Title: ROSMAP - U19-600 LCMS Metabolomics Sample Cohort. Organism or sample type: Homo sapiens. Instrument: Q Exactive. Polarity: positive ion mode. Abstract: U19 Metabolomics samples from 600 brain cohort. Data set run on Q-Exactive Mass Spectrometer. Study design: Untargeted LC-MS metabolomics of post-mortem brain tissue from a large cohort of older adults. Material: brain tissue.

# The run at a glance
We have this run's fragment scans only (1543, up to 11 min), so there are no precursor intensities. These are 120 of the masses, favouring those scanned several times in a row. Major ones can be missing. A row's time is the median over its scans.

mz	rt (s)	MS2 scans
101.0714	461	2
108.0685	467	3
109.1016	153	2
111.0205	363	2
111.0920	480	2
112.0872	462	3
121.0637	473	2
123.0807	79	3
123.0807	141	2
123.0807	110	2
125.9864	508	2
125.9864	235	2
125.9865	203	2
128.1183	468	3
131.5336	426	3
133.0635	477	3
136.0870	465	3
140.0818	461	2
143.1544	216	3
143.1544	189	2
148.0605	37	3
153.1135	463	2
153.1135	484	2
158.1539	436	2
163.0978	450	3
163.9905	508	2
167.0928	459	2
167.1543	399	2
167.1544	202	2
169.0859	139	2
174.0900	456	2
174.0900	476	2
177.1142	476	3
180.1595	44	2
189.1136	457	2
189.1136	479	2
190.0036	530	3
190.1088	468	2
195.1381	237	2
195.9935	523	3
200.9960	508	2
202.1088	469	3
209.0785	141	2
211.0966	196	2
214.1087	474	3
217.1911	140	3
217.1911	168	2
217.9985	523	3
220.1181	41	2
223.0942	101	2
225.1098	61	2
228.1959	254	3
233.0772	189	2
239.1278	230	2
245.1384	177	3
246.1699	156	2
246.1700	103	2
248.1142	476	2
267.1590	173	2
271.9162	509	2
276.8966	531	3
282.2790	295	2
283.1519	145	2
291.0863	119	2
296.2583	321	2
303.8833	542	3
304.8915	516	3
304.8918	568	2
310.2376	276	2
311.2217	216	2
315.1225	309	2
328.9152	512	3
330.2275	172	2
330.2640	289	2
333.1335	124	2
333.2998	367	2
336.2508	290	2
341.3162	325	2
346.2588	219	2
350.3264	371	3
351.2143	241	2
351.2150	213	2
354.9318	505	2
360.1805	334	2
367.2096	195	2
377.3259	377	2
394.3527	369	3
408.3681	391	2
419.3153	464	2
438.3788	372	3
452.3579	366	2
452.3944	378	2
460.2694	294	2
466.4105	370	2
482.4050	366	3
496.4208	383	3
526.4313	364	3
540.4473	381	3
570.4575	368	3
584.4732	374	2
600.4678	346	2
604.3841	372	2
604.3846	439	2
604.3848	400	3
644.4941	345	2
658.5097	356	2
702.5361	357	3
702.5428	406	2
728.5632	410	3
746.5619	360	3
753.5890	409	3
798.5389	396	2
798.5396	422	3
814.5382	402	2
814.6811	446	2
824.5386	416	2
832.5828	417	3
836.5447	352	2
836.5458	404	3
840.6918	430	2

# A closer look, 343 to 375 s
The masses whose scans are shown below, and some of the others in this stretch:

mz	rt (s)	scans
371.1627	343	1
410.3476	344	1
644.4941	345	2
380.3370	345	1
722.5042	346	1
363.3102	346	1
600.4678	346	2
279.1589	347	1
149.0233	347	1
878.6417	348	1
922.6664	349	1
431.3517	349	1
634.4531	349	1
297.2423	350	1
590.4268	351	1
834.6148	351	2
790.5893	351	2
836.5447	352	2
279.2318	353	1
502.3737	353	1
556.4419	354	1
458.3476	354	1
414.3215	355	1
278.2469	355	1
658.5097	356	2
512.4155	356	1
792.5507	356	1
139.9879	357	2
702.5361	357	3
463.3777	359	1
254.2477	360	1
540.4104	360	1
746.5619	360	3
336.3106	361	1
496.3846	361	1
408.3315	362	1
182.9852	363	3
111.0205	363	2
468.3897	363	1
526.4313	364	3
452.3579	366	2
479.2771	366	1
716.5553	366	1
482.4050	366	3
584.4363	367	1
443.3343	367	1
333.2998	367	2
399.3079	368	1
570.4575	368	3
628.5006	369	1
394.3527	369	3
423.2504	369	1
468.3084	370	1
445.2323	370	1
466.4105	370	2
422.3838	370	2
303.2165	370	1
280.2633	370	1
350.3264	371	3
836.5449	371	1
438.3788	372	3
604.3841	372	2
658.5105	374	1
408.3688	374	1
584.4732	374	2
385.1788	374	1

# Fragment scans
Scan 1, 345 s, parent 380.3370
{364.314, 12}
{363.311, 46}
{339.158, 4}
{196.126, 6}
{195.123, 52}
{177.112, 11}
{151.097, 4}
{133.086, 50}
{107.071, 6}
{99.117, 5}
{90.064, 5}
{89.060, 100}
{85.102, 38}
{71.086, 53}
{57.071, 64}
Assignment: Likely 3,6,9,12-Tetraoxatetracosan-1-ol, CCCCCCCCCCCCOCCOCCOCCOCCO or a close isomer (C20H42O5, [M+NH4]+).
Peaks: 363.311 C20H43O5+; 195.123 C8H19O5+; 151.097 C6H15O4+; 107.071 C4H11O3+; 99.117 C7H15+; 85.102 C6H13+; 71.086 C5H11+; 57.071 C4H9+

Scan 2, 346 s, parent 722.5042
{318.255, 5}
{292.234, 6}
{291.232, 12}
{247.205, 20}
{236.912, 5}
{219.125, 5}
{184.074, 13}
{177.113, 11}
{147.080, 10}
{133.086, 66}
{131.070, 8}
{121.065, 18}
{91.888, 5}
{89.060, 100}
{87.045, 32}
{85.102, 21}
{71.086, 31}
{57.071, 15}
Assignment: [M+NH4]+ of C37H68O12; a weak lead is CCCCCCCCCc1ccc(OCCOCCOCCOCCOCCOCCOCCOCCOCCOCCOCCO)cc1 or something close to it.
Possible structures for C37H68O12 [M+NH4]+ (probability): CCCCCCCCCc1ccc(OCCOCCOCCOCCOCCOCCOCCOCCOCCOCCOCCO)cc1, p=37%; CCCCCCC(C)(C)c1ccc(OCCOCCOCCOCCOCCOCCOCCOCCOCCOCCOCCO)cc1, p=11%; CCC(C)CCC(CC)c1ccc(OCCOCCOCCOCCOCCOCCOCCOCCOCCOCCOCCO)cc1, p=6%; something else, p=46%
Peaks: 291.232 C19H31O2+; 177.113 C8H17O4+; 147.080 C10H11O+; 133.086 C6H13O3+; 131.070 C6H11O3+; 121.065 C8H9O+; 89.060 C4H9O2+; 87.045 C4H7O2+; 85.102 C6H13+; 71.086 C5H11+; 57.071 C4H9+

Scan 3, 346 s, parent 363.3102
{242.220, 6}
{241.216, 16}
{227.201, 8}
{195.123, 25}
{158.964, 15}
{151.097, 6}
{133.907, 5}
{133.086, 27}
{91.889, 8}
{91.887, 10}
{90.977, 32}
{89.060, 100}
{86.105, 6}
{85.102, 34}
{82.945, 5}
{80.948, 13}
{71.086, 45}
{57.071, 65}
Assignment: Elutes with scan 1, and the two masses fit one molecule, C20H42O5, as [M+NH4]+ there and [M+H]+ here. [M+H]+ of C20H42O5; a weak lead is 3,6,9,12-Tetraoxatetracosan-1-ol, CCCCCCCCCCCCOCCOCCOCCOCCO or something close to it.
Peaks: 195.123 C8H19O5+; 151.097 C6H15O4+; 85.102 C6H13+; 71.086 C5H11+; 57.071 C4H9+

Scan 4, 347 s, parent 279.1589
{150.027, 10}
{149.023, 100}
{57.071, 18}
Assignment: [M+H]+ of C16H22O4; a weak lead is Dibutyl phthalate, CCCCOC(=O)c1ccccc1C(=O)OCCCC or something close to it.
Peaks: 149.023 C8H5O3+; 57.071 C4H9+

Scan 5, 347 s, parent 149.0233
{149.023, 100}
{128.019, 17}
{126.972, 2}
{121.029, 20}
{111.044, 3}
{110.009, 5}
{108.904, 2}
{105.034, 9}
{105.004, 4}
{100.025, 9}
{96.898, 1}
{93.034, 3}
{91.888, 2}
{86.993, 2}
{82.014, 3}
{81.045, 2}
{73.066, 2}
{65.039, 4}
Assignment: Ion formula C8H5O3+; adduct and structure open. May be an in-source fragment.

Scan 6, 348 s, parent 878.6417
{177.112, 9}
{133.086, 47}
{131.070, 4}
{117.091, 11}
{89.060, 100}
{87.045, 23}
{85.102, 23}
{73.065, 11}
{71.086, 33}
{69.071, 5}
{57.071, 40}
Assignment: [M+NH4]+ of C43H88O16; a weak lead is CCCCCCCCCCCCCOCCOCCOCCOCCOCCOCCOCCOCCOCCOCCOCCOCCOCCOCCOCCO or something close to it. Likely class: Organooxygen compounds.
Possible structures for C43H88O16 [M+NH4]+ (probability): CCCCCCCCCCCCCOCCOCCOCCOCCOCCOCCOCCOCCOCCOCCOCCOCCOCCOCCOCCO, p=28%; CC(C)CCCCCCCCCCOCCOCCOCCOCCOCCOCCOCCOCCOCCOCCOCCOCCOCCOCCOCCO, p=7%; something else, p=65%
Peaks: 177.112 C8H17O4+; 133.086 C6H13O3+; 131.070 C6H11O3+; 117.091 C6H13O2+; 89.060 C4H9O2+; 87.045 C4H7O2+; 85.102 C6H13+; 73.065 C4H9O+; 71.086 C5H11+; 69.071 C5H9+; 57.071 C4H9+

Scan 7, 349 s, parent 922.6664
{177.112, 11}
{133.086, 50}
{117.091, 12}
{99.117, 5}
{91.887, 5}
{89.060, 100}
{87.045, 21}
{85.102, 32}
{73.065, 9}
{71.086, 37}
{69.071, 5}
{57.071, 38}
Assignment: [M+NH4]+ of C45H92O17; a weak lead is CCCCCCCCCCCCCOCCOCCOCCOCCOCCOCCOCCOCCOCCOCCOCCOCCOCCOCCOCCOCCO or something close to it.
Possible structures for C45H92O17 [M+NH4]+ (probability): CCCCCCCCCCCCCOCCOCCOCCOCCOCCOCCOCCOCCOCCOCCOCCOCCOCCOCCOCCOCCO, p=33%; CC(C)CCCCCCCCCCOCCOCCOCCOCCOCCOCCOCCOCCOCCOCCOCCOCCOCCOCCOCCOCCO, p=9%; something else, p=58%
Peaks: 177.112 C8H17O4+; 133.086 C6H13O3+; 117.091 C6H13O2+; 99.117 C7H15+; 89.060 C4H9O2+; 87.045 C4H7O2+; 85.102 C6H13+; 73.065 C4H9O+; 71.086 C5H11+; 69.071 C5H9+; 57.071 C4H9+

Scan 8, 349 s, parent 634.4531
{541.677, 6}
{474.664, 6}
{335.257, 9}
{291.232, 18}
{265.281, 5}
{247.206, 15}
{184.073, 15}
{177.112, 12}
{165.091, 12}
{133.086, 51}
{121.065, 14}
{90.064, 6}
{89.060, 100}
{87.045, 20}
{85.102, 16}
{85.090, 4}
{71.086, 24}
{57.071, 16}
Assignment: Tentatively Nonoxynol-9, CCCCCCCCCc1ccc(OCCOCCOCCOCCOCCOCCOCCOCCOCCO)cc1 (C33H60O10, [M+NH4]+).
Possible structures for C33H60O10 [M+NH4]+ (probability): Nonoxynol-9, CCCCCCCCCc1ccc(OCCOCCOCCOCCOCCOCCOCCOCCOCCO)cc1, p=52%; CCCCCCC(C)(C)c1ccc(OCCOCCOCCOCCOCCOCCOCCOCCOCCO)cc1, p=8%; CCC(C)CC(C)(CC)c1ccc(OCCOCCOCCOCCOCCOCCOCCOCCOCCO)cc1, p=6%; CCC(C)CCC(CC)c1ccc(OCCOCCOCCOCCOCCOCCOCCOCCOCCO)cc1, p=6%; something else, p=28%
Peaks: 247.206 C17H27O+; 177.112 C8H17O4+; 165.091 C10H13O2+; 133.086 C6H13O3+; 121.065 C8H9O+; 89.060 C4H9O2+; 87.045 C4H7O2+; 85.102 C6H13+; 71.086 C5H11+; 57.071 C4H9+

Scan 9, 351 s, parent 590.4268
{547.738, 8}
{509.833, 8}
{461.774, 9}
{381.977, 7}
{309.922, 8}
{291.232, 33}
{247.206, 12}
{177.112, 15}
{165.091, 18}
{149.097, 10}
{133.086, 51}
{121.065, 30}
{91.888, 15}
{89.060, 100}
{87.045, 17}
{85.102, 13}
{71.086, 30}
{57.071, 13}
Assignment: [M+NH4]+ of C31H56O9; a weak lead is CCCCCCCCCc1ccc(OCCOCCOCCOCCOCCOCCOCCOCCO)cc1 or something close to it. Likely class: Phenol ethers.
Possible structures for C31H56O9 [M+NH4]+ (probability): CCCCCCCCCc1ccc(OCCOCCOCCOCCOCCOCCOCCOCCO)cc1, p=42%; CCCCCCC(C)(C)c1ccc(OCCOCCOCCOCCOCCOCCOCCOCCO)cc1, p=7%; CCC(C)CCC(CC)c1ccc(OCCOCCOCCOCCOCCOCCOCCOCCO)cc1, p=3%; something else, p=48%
Peaks: 291.232 C19H31O2+; 247.206 C17H27O+; 165.091 C10H13O2+; 149.097 C10H13O+; 121.065 C8H9O+; 87.045 C4H7O2+; 85.102 C6H13+; 71.086 C5H11+; 57.071 C4H9+

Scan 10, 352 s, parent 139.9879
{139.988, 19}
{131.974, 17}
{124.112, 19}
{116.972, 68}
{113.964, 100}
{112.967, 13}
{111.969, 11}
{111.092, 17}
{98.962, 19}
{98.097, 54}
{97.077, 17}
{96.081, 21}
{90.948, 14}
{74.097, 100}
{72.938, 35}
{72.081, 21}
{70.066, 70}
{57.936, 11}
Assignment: Reads as inorganic or metal-containing ion. A better scan would help confirm this.

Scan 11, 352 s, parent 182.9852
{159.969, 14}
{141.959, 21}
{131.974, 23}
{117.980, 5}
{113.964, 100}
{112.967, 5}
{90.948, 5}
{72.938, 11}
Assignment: Reads as inorganic or metal-containing ion.

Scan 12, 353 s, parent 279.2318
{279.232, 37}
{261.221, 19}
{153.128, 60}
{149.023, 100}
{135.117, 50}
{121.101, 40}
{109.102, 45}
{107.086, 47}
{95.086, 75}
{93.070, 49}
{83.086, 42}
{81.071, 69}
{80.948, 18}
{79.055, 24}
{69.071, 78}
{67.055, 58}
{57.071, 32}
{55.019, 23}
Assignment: Ion formula C18H31O2+; adduct and structure open. Likely class: Fatty Acyls.
Peaks: 279.232 precursor; 261.221 C18H29O+; 153.128 C10H17O+; 135.117 C10H15+; 121.101 C9H13+; 109.102 C8H13+; 107.086 C8H11+; 95.086 C7H11+; 93.070 C7H9+; 83.086 C6H11+; 81.071 C6H9+; 79.055 C6H7+; 69.071 C5H9+; 67.055 C5H7+; 57.071 C4H9+; 55.019 C3H3O+

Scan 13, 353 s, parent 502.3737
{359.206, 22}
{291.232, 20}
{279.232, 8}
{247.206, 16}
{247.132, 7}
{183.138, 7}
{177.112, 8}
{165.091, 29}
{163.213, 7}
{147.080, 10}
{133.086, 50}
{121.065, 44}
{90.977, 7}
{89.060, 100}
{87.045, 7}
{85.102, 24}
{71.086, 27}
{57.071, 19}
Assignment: Ion C27H52NO7+, likely [M+NH4]+ of C27H48O7; structure open. Likely class: Benzene and substituted derivatives.
Possible structures for C27H48O7 [M+NH4]+ (probability): CCCCCCC(C)(C)c1ccc(OCCOCCOCCOCCOCCOCCO)cc1, p=21%; CCCCCCCCCc1ccc(OCCOCCOCCOCCOCCOCCO)cc1, p=14%; something else, p=65%
Peaks: 279.232 C18H31O2+; 247.206 C17H27O+; 183.138 C11H19O2+; 165.091 C10H13O2+; 147.080 C10H11O+; 121.065 C8H9O+; 87.045 C4H7O2+; 85.102 C6H13+; 71.086 C5H11+; 57.071 C4H9+

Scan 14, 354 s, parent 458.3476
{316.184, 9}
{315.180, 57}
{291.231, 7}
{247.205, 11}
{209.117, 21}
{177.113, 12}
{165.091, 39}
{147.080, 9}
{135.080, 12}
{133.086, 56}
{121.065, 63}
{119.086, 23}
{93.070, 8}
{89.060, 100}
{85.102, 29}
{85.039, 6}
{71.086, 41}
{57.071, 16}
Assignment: [M+NH4]+ of C25H44O6; a weak lead is CCCCCCCCCc1ccc(OCCOCCOCCOCCOCCO)cc1 or something close to it.
Possible structures for C25H44O6 [M+NH4]+ (probability): CCCCCCCCCc1ccc(OCCOCCOCCOCCOCCO)cc1, p=17%; CCCCCCC(C)(C)c1ccc(OCCOCCOCCOCCOCCO)cc1, p=13%; something else, p=70%
Peaks: 165.091 C10H13O2+; 147.080 C10H11O+; 135.080 C9H11O+; 121.065 C8H9O+; 119.086 C9H11+; 93.070 C7H9+; 85.102 C6H13+; 71.086 C5H11+; 57.071 C4H9+

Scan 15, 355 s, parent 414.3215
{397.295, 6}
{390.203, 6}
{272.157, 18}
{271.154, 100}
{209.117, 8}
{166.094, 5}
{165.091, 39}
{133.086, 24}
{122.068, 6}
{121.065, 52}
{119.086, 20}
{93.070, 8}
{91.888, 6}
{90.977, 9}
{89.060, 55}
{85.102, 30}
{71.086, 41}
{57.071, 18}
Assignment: Ion formula C23H44NO5+; adduct and structure open.
Peaks: 165.091 C10H13O2+; 121.065 C8H9O+; 119.086 C9H11+; 93.070 C7H9+; 85.102 C6H13+; 71.086 C5H11+; 57.071 C4H9+

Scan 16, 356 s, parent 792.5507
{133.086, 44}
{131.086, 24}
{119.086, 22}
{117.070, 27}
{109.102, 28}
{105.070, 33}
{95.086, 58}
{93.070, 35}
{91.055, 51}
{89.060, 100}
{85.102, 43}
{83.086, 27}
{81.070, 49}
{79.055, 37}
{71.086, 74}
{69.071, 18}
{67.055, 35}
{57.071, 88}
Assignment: Small ions: 133.086 C6H13O3+, 131.086 C10H11+, 119.086 C9H11+, 117.070 C9H9+, 109.102 C8H13+, 105.070 C8H9+, 95.086 C7H11+, 93.070 C7H9+, 91.055 C7H7+, 89.060 C4H9O2+, 85.102 C6H13+, 83.086 C6H11+, 81.070 C6H9+, 79.055 C6H7+, 71.086 C5H11+, 67.055 C5H7+.

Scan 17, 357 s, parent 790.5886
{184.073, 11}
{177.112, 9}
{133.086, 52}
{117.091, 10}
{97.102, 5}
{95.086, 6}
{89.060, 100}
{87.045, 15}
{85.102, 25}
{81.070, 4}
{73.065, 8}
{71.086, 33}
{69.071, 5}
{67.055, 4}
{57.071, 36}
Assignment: Ion C39H84NO14+, likely [M+NH4]+ of C39H80O14; structure open.
Possible structures for C39H80O14 [M+NH4]+ (probability): CCCCCCCCCCCCCOCCOCCOCCOCCOCCOCCOCCOCCOCCOCCOCCOCCOCCO, p=26%; CC(C)CCCCCCCCCCOCCOCCOCCOCCOCCOCCOCCOCCOCCOCCOCCOCCOCCO, p=5%; something else, p=69%
Peaks: 177.112 C8H17O4+; 133.086 C6H13O3+; 117.091 C6H13O2+; 97.102 C7H13+; 95.086 C7H11+; 89.060 C4H9O2+; 87.045 C4H7O2+; 85.102 C6H13+; 81.070 C6H9+; 73.065 C4H9O+; 71.086 C5H11+; 69.071 C5H9+; 67.055 C5H7+; 57.071 C4H9+

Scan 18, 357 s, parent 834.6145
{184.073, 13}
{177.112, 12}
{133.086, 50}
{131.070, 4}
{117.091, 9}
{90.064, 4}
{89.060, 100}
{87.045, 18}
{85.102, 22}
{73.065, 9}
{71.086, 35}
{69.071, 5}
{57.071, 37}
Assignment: Ion C41H88NO15+, likely [M+NH4]+ of C41H84O15; structure open.
Possible structures for C41H84O15 [M+NH4]+ (probability): CCCCCCCCCCCCCOCCOCCOCCOCCOCCOCCOCCOCCOCCOCCOCCOCCOCCOCCO, p=28%; CC(C)CCCCCCCCCCOCCOCCOCCOCCOCCOCCOCCOCCOCCOCCOCCOCCOCCOCCO, p=6%; something else, p=66%
Peaks: 177.112 C8H17O4+; 133.086 C6H13O3+; 131.070 C6H11O3+; 117.091 C6H13O2+; 89.060 C4H9O2+; 87.045 C4H7O2+; 85.102 C6H13+; 73.065 C4H9O+; 71.086 C5H11+; 69.071 C5H9+; 57.071 C4H9+

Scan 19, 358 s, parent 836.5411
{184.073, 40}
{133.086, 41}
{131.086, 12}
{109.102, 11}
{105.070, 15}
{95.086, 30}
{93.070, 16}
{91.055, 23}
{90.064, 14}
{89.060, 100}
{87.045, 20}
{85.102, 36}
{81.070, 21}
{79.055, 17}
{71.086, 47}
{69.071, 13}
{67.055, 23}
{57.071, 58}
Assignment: Tentatively the lipid PS 40:6 (C46H78NO10P, [M+H]+). The call may need more than this one scan.
Peaks: 184.073 C5H15NO4P+; 131.086 C10H11+; 109.102 C8H13+; 105.070 C8H9+; 95.086 C7H11+; 93.070 C7H9+; 91.055 C7H7+; 87.045 C4H7O2+; 85.102 C6H13+; 81.070 C6H9+; 79.055 C6H7+; 71.086 C5H11+; 69.071 C5H9+; 67.055 C5H7+; 57.071 C4H9+

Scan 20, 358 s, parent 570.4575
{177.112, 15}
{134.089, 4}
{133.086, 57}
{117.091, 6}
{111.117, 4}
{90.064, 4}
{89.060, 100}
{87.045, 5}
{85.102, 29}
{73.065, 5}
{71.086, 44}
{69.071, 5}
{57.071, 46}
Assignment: [M+NH4]+ of C29H60O9; a weak lead is CCCCCCCCCCCCCOCCOCCOCCOCCOCCOCCOCCOCCO or something close to it.
Possible structures for C29H60O9 [M+NH4]+ (probability): CCCCCCCCCCCCCOCCOCCOCCOCCOCCOCCOCCOCCO, p=41%; CC(C)CCCCCCCCCCOCCOCCOCCOCCOCCOCCOCCOCCO, p=10%; something else, p=49%
Peaks: 177.112 C8H17O4+; 133.086 C6H13O3+; 117.091 C6H13O2+; 111.117 C8H15+; 89.060 C4H9O2+; 87.045 C4H7O2+; 85.102 C6H13+; 73.065 C4H9O+; 71.086 C5H11+; 69.071 C5H9+; 57.071 C4H9+

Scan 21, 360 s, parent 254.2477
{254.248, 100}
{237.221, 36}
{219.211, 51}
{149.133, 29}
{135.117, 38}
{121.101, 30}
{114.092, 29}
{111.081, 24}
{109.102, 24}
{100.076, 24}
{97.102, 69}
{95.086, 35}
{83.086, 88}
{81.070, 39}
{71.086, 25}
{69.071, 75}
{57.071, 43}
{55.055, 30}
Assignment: Ion C16H32NO+, likely [M+H]+ of C16H31NO; structure open. Likely class: Fatty Acyls.
Peaks: 254.248 precursor; 237.221 C16H29O+; 219.211 C16H27+; 135.117 C10H15+; 121.101 C9H13+; 114.092 C6H12NO+; 111.081 C7H11O+; 109.102 C8H13+; 100.076 C5H10NO+; 97.102 C7H13+; 95.086 C7H11+; 83.086 C6H11+; 81.070 C6H9+; 71.086 C5H11+; 69.071 C5H9+; 57.071 C4H9+; 55.055 C4H7+

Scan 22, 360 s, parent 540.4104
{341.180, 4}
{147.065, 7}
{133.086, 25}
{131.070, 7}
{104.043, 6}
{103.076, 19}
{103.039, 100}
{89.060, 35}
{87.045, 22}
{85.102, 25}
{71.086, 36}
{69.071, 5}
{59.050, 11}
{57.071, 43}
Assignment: [M+NH4]+ of C27H54O9; a weak lead is CCCCCCCCCCCCCOCCOCCOCCOCCOCCOCCOCC(=O)O or something close to it. Likely class: Carboxylic acids and derivatives.
Peaks: 147.065 C6H11O4+; 133.086 C6H13O3+; 131.070 C6H11O3+; 103.076 C5H11O2+; 103.039 C4H7O3+; 89.060 C4H9O2+; 87.045 C4H7O2+; 85.102 C6H13+; 71.086 C5H11+; 69.071 C5H9+; 59.050 C3H7O+; 57.071 C4H9+

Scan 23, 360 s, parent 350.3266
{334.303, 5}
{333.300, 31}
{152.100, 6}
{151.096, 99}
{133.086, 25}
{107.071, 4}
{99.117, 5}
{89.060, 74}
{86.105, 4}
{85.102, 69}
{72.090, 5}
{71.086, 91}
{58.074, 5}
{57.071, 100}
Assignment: [M+NH4]+ of C19H40O4; a weak lead is 2-[2-(2-tridecoxyethoxy)ethoxy]ethanol, CCCCCCCCCCCCCOCCOCCOCCO or something close to it.
Peaks: 151.096 C6H15O4+; 107.071 C4H11O3+; 99.117 C7H15+; 85.102 C6H13+; 71.086 C5H11+; 57.071 C4H9+

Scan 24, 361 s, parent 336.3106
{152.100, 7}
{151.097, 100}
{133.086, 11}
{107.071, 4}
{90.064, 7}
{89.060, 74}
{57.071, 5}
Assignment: Likely Triethylene Glycol Monododecyl Ether, CCCCCCCCCCCCOCCOCCOCCO or a close isomer (C18H38O4, [M+NH4]+). Likely class: Organooxygen compounds.
Peaks: 151.097 C6H15O4+; 107.071 C4H11O3+; 57.071 C4H9+

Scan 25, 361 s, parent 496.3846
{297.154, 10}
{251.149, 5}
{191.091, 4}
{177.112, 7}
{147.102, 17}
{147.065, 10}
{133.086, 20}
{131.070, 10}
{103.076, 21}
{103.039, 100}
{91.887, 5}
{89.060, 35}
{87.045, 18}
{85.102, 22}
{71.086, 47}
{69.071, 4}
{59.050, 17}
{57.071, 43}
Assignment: [M+NH4]+ of C25H50O8; a weak lead is CCCCCCCCCCCCCOCCOCCOCCOCCOCCOCC(=O)O or something close to it.
Peaks: 251.149 C11H23O6+; 191.091 C8H15O5+; 177.112 C8H17O4+; 147.102 C7H15O3+; 147.065 C6H11O4+; 133.086 C6H13O3+; 131.070 C6H11O3+; 103.076 C5H11O2+; 103.039 C4H7O3+; 89.060 C4H9O2+; 87.045 C4H7O2+; 85.102 C6H13+; 71.086 C5H11+; 69.071 C5H9+; 59.050 C3H7O+; 57.071 C4H9+

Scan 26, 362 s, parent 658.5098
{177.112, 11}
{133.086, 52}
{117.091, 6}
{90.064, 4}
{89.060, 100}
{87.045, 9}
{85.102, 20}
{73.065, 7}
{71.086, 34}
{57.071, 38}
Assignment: [M+NH4]+ of C33H68O11; a weak lead is C13-Alcohol-10-ethoxylate, CCCCCCCCCCCCCOCCOCCOCCOCCOCCOCCOCCOCCOCCOCCO or something close to it. Likely class: Organooxygen compounds.
Possible structures for C33H68O11 [M+NH4]+ (probability): C13-Alcohol-10-ethoxylate, CCCCCCCCCCCCCOCCOCCOCCOCCOCCOCCOCCOCCOCCOCCO, p=38%; CC(C)CCCCCCCCCCOCCOCCOCCOCCOCCOCCOCCOCCOCCOCCO, p=4%; something else, p=58%
Peaks: 177.112 C8H17O4+; 133.086 C6H13O3+; 117.091 C6H13O2+; 89.060 C4H9O2+; 87.045 C4H7O2+; 85.102 C6H13+; 73.065 C4H9O+; 71.086 C5H11+; 57.071 C4H9+

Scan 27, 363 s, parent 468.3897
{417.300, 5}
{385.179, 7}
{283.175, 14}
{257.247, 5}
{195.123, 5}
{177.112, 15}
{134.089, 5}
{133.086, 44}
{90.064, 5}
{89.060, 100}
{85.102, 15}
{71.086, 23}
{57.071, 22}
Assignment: [M+NH4]+ of C24H50O7; a weak lead is Hexaethylene glycol monododecyl ether, CCCCCCCCCCCCOCCOCCOCCOCCOCCOCCO or something close to it.
Peaks: 283.175 C12H27O7+; 257.247 C16H33O2+; 195.123 C8H19O5+; 85.102 C6H13+; 71.086 C5H11+; 57.071 C4H9+

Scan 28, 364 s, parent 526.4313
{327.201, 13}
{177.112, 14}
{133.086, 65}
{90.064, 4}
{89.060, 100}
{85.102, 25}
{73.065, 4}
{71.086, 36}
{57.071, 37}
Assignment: [M+NH4]+ of C27H56O8; a weak lead is CCCCCCCCCCCCCOCCOCCOCCOCCOCCOCCOCCO or something close to it. Likely class: Organooxygen compounds.
Peaks: 85.102 C6H13+; 73.065 C4H9O+; 71.086 C5H11+; 57.071 C4H9+

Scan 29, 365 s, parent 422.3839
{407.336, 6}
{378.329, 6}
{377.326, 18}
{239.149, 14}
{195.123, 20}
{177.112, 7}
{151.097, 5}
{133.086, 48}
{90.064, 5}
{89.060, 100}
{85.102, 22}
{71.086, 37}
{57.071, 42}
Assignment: [M+NH4]+ of C23H48O5; a weak lead is 2-[2-[2-(2-pentadecoxyethoxy)ethoxy]ethoxy]ethanol, CCCCCCCCCCCCCCCOCCOCCOCCOCCO or something close to it.
Peaks: 195.123 C8H19O5+; 151.097 C6H15O4+; 85.102 C6H13+; 71.086 C5H11+; 57.071 C4H9+

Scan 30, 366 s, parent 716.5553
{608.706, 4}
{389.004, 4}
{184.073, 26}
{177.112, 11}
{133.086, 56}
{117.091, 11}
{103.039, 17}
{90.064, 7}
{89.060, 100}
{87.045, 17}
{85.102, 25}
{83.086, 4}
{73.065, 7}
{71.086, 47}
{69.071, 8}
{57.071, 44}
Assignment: [M+NH4]+ of C36H74O12; a weak lead is CCCCCCCCCCCCCCOCCOCCOCCOCCOCCOCCOCCOCCOCCOCCOCCO or something close to it. Likely class: Organooxygen compounds.
Peaks: 177.112 C8H17O4+; 133.086 C6H13O3+; 117.091 C6H13O2+; 103.039 C4H7O3+; 89.060 C4H9O2+; 87.045 C4H7O2+; 85.102 C6H13+; 83.086 C6H11+; 73.065 C4H9O+; 71.086 C5H11+; 69.071 C5H9+; 57.071 C4H9+

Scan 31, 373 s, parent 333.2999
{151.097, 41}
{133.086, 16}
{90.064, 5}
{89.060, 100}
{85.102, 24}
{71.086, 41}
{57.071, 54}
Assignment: This mass peaks at the same time as that of scan 23, and together they fit one molecule, C19H40O4, as [M+NH4]+ there and [M+H]+ here. [M+H]+ of C19H40O4; a weak lead is 2-[2-(2-tridecoxyethoxy)ethoxy]ethanol, CCCCCCCCCCCCCOCCOCCOCCO or something close to it. Likely class: Organooxygen compounds.
Peaks: 151.097 C6H15O4+; 85.102 C6H13+; 71.086 C5H11+; 57.071 C4H9+

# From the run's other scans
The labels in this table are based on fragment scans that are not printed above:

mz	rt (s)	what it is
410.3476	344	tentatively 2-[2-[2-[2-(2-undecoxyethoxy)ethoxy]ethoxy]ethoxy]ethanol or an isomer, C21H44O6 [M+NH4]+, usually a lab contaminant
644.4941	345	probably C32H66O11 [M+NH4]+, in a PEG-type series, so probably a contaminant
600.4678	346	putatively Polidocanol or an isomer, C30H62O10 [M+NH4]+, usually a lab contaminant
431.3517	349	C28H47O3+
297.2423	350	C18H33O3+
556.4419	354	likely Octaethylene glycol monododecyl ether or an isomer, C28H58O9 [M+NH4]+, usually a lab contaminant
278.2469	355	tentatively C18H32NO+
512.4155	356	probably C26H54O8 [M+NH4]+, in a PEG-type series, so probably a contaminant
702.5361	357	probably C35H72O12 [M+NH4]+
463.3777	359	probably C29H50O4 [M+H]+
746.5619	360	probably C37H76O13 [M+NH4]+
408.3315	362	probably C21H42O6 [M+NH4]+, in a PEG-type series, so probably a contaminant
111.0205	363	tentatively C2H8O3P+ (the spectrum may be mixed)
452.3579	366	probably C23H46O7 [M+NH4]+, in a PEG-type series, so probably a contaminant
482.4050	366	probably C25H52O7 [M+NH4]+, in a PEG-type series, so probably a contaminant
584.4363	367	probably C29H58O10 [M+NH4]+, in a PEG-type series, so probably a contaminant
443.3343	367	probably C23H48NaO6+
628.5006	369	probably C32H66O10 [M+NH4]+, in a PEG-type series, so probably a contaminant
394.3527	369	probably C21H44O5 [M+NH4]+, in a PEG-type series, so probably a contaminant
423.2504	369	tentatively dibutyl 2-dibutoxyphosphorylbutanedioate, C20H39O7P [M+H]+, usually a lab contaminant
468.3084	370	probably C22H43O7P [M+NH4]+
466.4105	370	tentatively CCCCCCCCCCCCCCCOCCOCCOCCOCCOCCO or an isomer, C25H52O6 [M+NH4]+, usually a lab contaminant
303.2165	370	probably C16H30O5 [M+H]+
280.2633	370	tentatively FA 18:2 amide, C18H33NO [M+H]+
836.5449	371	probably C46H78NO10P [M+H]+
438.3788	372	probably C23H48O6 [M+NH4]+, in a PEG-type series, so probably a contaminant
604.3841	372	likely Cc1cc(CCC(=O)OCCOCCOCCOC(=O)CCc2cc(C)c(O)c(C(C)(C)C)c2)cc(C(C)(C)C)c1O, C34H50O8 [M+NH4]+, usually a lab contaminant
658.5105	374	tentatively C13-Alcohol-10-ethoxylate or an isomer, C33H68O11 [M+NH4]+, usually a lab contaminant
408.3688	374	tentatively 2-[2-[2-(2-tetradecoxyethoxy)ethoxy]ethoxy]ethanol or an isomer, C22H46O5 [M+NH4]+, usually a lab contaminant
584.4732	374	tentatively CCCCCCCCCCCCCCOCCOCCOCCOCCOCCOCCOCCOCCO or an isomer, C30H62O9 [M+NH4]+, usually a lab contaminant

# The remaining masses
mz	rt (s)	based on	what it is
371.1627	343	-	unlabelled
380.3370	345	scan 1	likely 3,6,9,12-Tetraoxatetracosan-1-ol or an isomer, C20H42O5 [M+NH4]+, usually a lab contaminant
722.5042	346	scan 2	tentatively CCCCCCCCCc1ccc(OCCOCCOCCOCCOCCOCCOCCOCCOCCOCCOCCO)cc1 or an isomer, C37H68O12 [M+NH4]+, usually a lab contaminant
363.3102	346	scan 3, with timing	probably [M+H]+ of the molecule that gives 380.3370 (likely 3,6,9,12-Tetraoxatetracosan-1-ol or an isomer), usually a lab contaminant
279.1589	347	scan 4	tentatively Dibutyl phthalate or an isomer, C16H22O4 [M+H]+, usually a lab contaminant
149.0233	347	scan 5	probably C8H5O3+
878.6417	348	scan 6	tentatively CCCCCCCCCCCCCOCCOCCOCCOCCOCCOCCOCCOCCOCCOCCOCCOCCOCCOCCOCCO or an isomer, C43H88O16 [M+NH4]+, usually a lab contaminant
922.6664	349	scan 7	tentatively CCCCCCCCCCCCCOCCOCCOCCOCCOCCOCCOCCOCCOCCOCCOCCOCCOCCOCCOCCOCCO or an isomer, C45H92O17 [M+NH4]+, usually a lab contaminant
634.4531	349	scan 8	tentatively Nonoxynol-9, C33H60O10 [M+NH4]+, usually a lab contaminant
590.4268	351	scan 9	tentatively CCCCCCCCCc1ccc(OCCOCCOCCOCCOCCOCCOCCOCCO)cc1 or an isomer, C31H56O9 [M+NH4]+, usually a lab contaminant
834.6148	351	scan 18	probably C41H84O15 [M+NH4]+
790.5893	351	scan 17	probably C39H80O14 [M+NH4]+
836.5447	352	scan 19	tentatively PS 40:6, C46H78NO10P [M+H]+
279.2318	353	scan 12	C18H31O2+
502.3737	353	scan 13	probably C27H48O7 [M+NH4]+
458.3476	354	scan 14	tentatively CCCCCCCCCc1ccc(OCCOCCOCCOCCOCCO)cc1 or an isomer, C25H44O6 [M+NH4]+, usually a lab contaminant
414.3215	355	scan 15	C23H44NO5+
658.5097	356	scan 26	tentatively C13-Alcohol-10-ethoxylate or an isomer, C33H68O11 [M+NH4]+, usually a lab contaminant
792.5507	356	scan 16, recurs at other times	unlabelled (perhaps background, or a peak's tail)
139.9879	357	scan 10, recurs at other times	probably an inorganic or metal-containing ion (perhaps background, or a peak's tail)
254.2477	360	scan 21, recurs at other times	probably C16H31NO [M+H]+ (perhaps background, or a peak's tail)
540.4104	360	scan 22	tentatively CCCCCCCCCCCCCOCCOCCOCCOCCOCCOCCOCC(=O)O or an isomer, C27H54O9 [M+NH4]+, usually a lab contaminant
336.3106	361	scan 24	likely Triethylene Glycol Monododecyl Ether or an isomer, C18H38O4 [M+NH4]+, usually a lab contaminant
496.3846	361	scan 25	tentatively CCCCCCCCCCCCCOCCOCCOCCOCCOCCOCC(=O)O or an isomer, C25H50O8 [M+NH4]+, usually a lab contaminant
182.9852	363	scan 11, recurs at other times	probably an inorganic or metal-containing ion (perhaps background, or a peak's tail)
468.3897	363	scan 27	tentatively Hexaethylene glycol monododecyl ether or an isomer, C24H50O7 [M+NH4]+, usually a lab contaminant
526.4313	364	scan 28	tentatively CCCCCCCCCCCCCOCCOCCOCCOCCOCCOCCOCCO or an isomer, C27H56O8 [M+NH4]+, usually a lab contaminant
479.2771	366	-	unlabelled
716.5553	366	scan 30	tentatively CCCCCCCCCCCCCCOCCOCCOCCOCCOCCOCCOCCOCCOCCOCCOCCO or an isomer, C36H74O12 [M+NH4]+, usually a lab contaminant
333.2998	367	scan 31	tentatively 2-[2-(2-tridecoxyethoxy)ethoxy]ethanol or an isomer, C19H40O4 [M+H]+, usually a lab contaminant
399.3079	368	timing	probably [M+Na]+ of the molecule that gives 394.3527 (C21H44O5), in a PEG-type series, so probably a contaminant
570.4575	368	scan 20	tentatively CCCCCCCCCCCCCOCCOCCOCCOCCOCCOCCOCCOCCO or an isomer, C29H60O9 [M+NH4]+, usually a lab contaminant
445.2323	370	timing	probably [M+Na]+ of the molecule that gives 423.2504 (tentatively dibutyl 2-dibutoxyphosphorylbutanedioate), usually a lab contaminant
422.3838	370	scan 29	tentatively 2-[2-[2-(2-pentadecoxyethoxy)ethoxy]ethoxy]ethanol or an isomer, C23H48O5 [M+NH4]+, usually a lab contaminant
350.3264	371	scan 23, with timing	probably [M+NH4]+ of the molecule that gives 333.2998 (tentatively 2-[2-(2-tridecoxyethoxy)ethoxy]ethanol or an isomer), usually a lab contaminant
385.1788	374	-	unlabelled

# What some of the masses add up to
- At 345 s, 2 masses probably come from one molecule, likely 3,6,9,12-Tetraoxatetracosan-1-ol or an isomer (C20H42O5), usually a lab contaminant: 380.3370 [M+NH4]+ and 363.3102 [M+H]+.
- At 367 s, 2 masses probably come from one molecule, tentatively 2-[2-(2-tridecoxyethoxy)ethoxy]ethanol or an isomer (C19H40O4), usually a lab contaminant: 333.2998 [M+H]+ and 350.3264 [M+NH4]+.
- At 369 s, 2 masses probably come from one molecule, C21H44O5, in a PEG-type series, so probably a contaminant: 394.3527 [M+NH4]+ and 399.3079 [M+Na]+.
- At 369 s, 2 masses probably come from one molecule, tentatively dibutyl 2-dibutoxyphosphorylbutanedioate (C20H39O7P), usually a lab contaminant: 423.2504 [M+H]+ and 445.2323 [M+Na]+.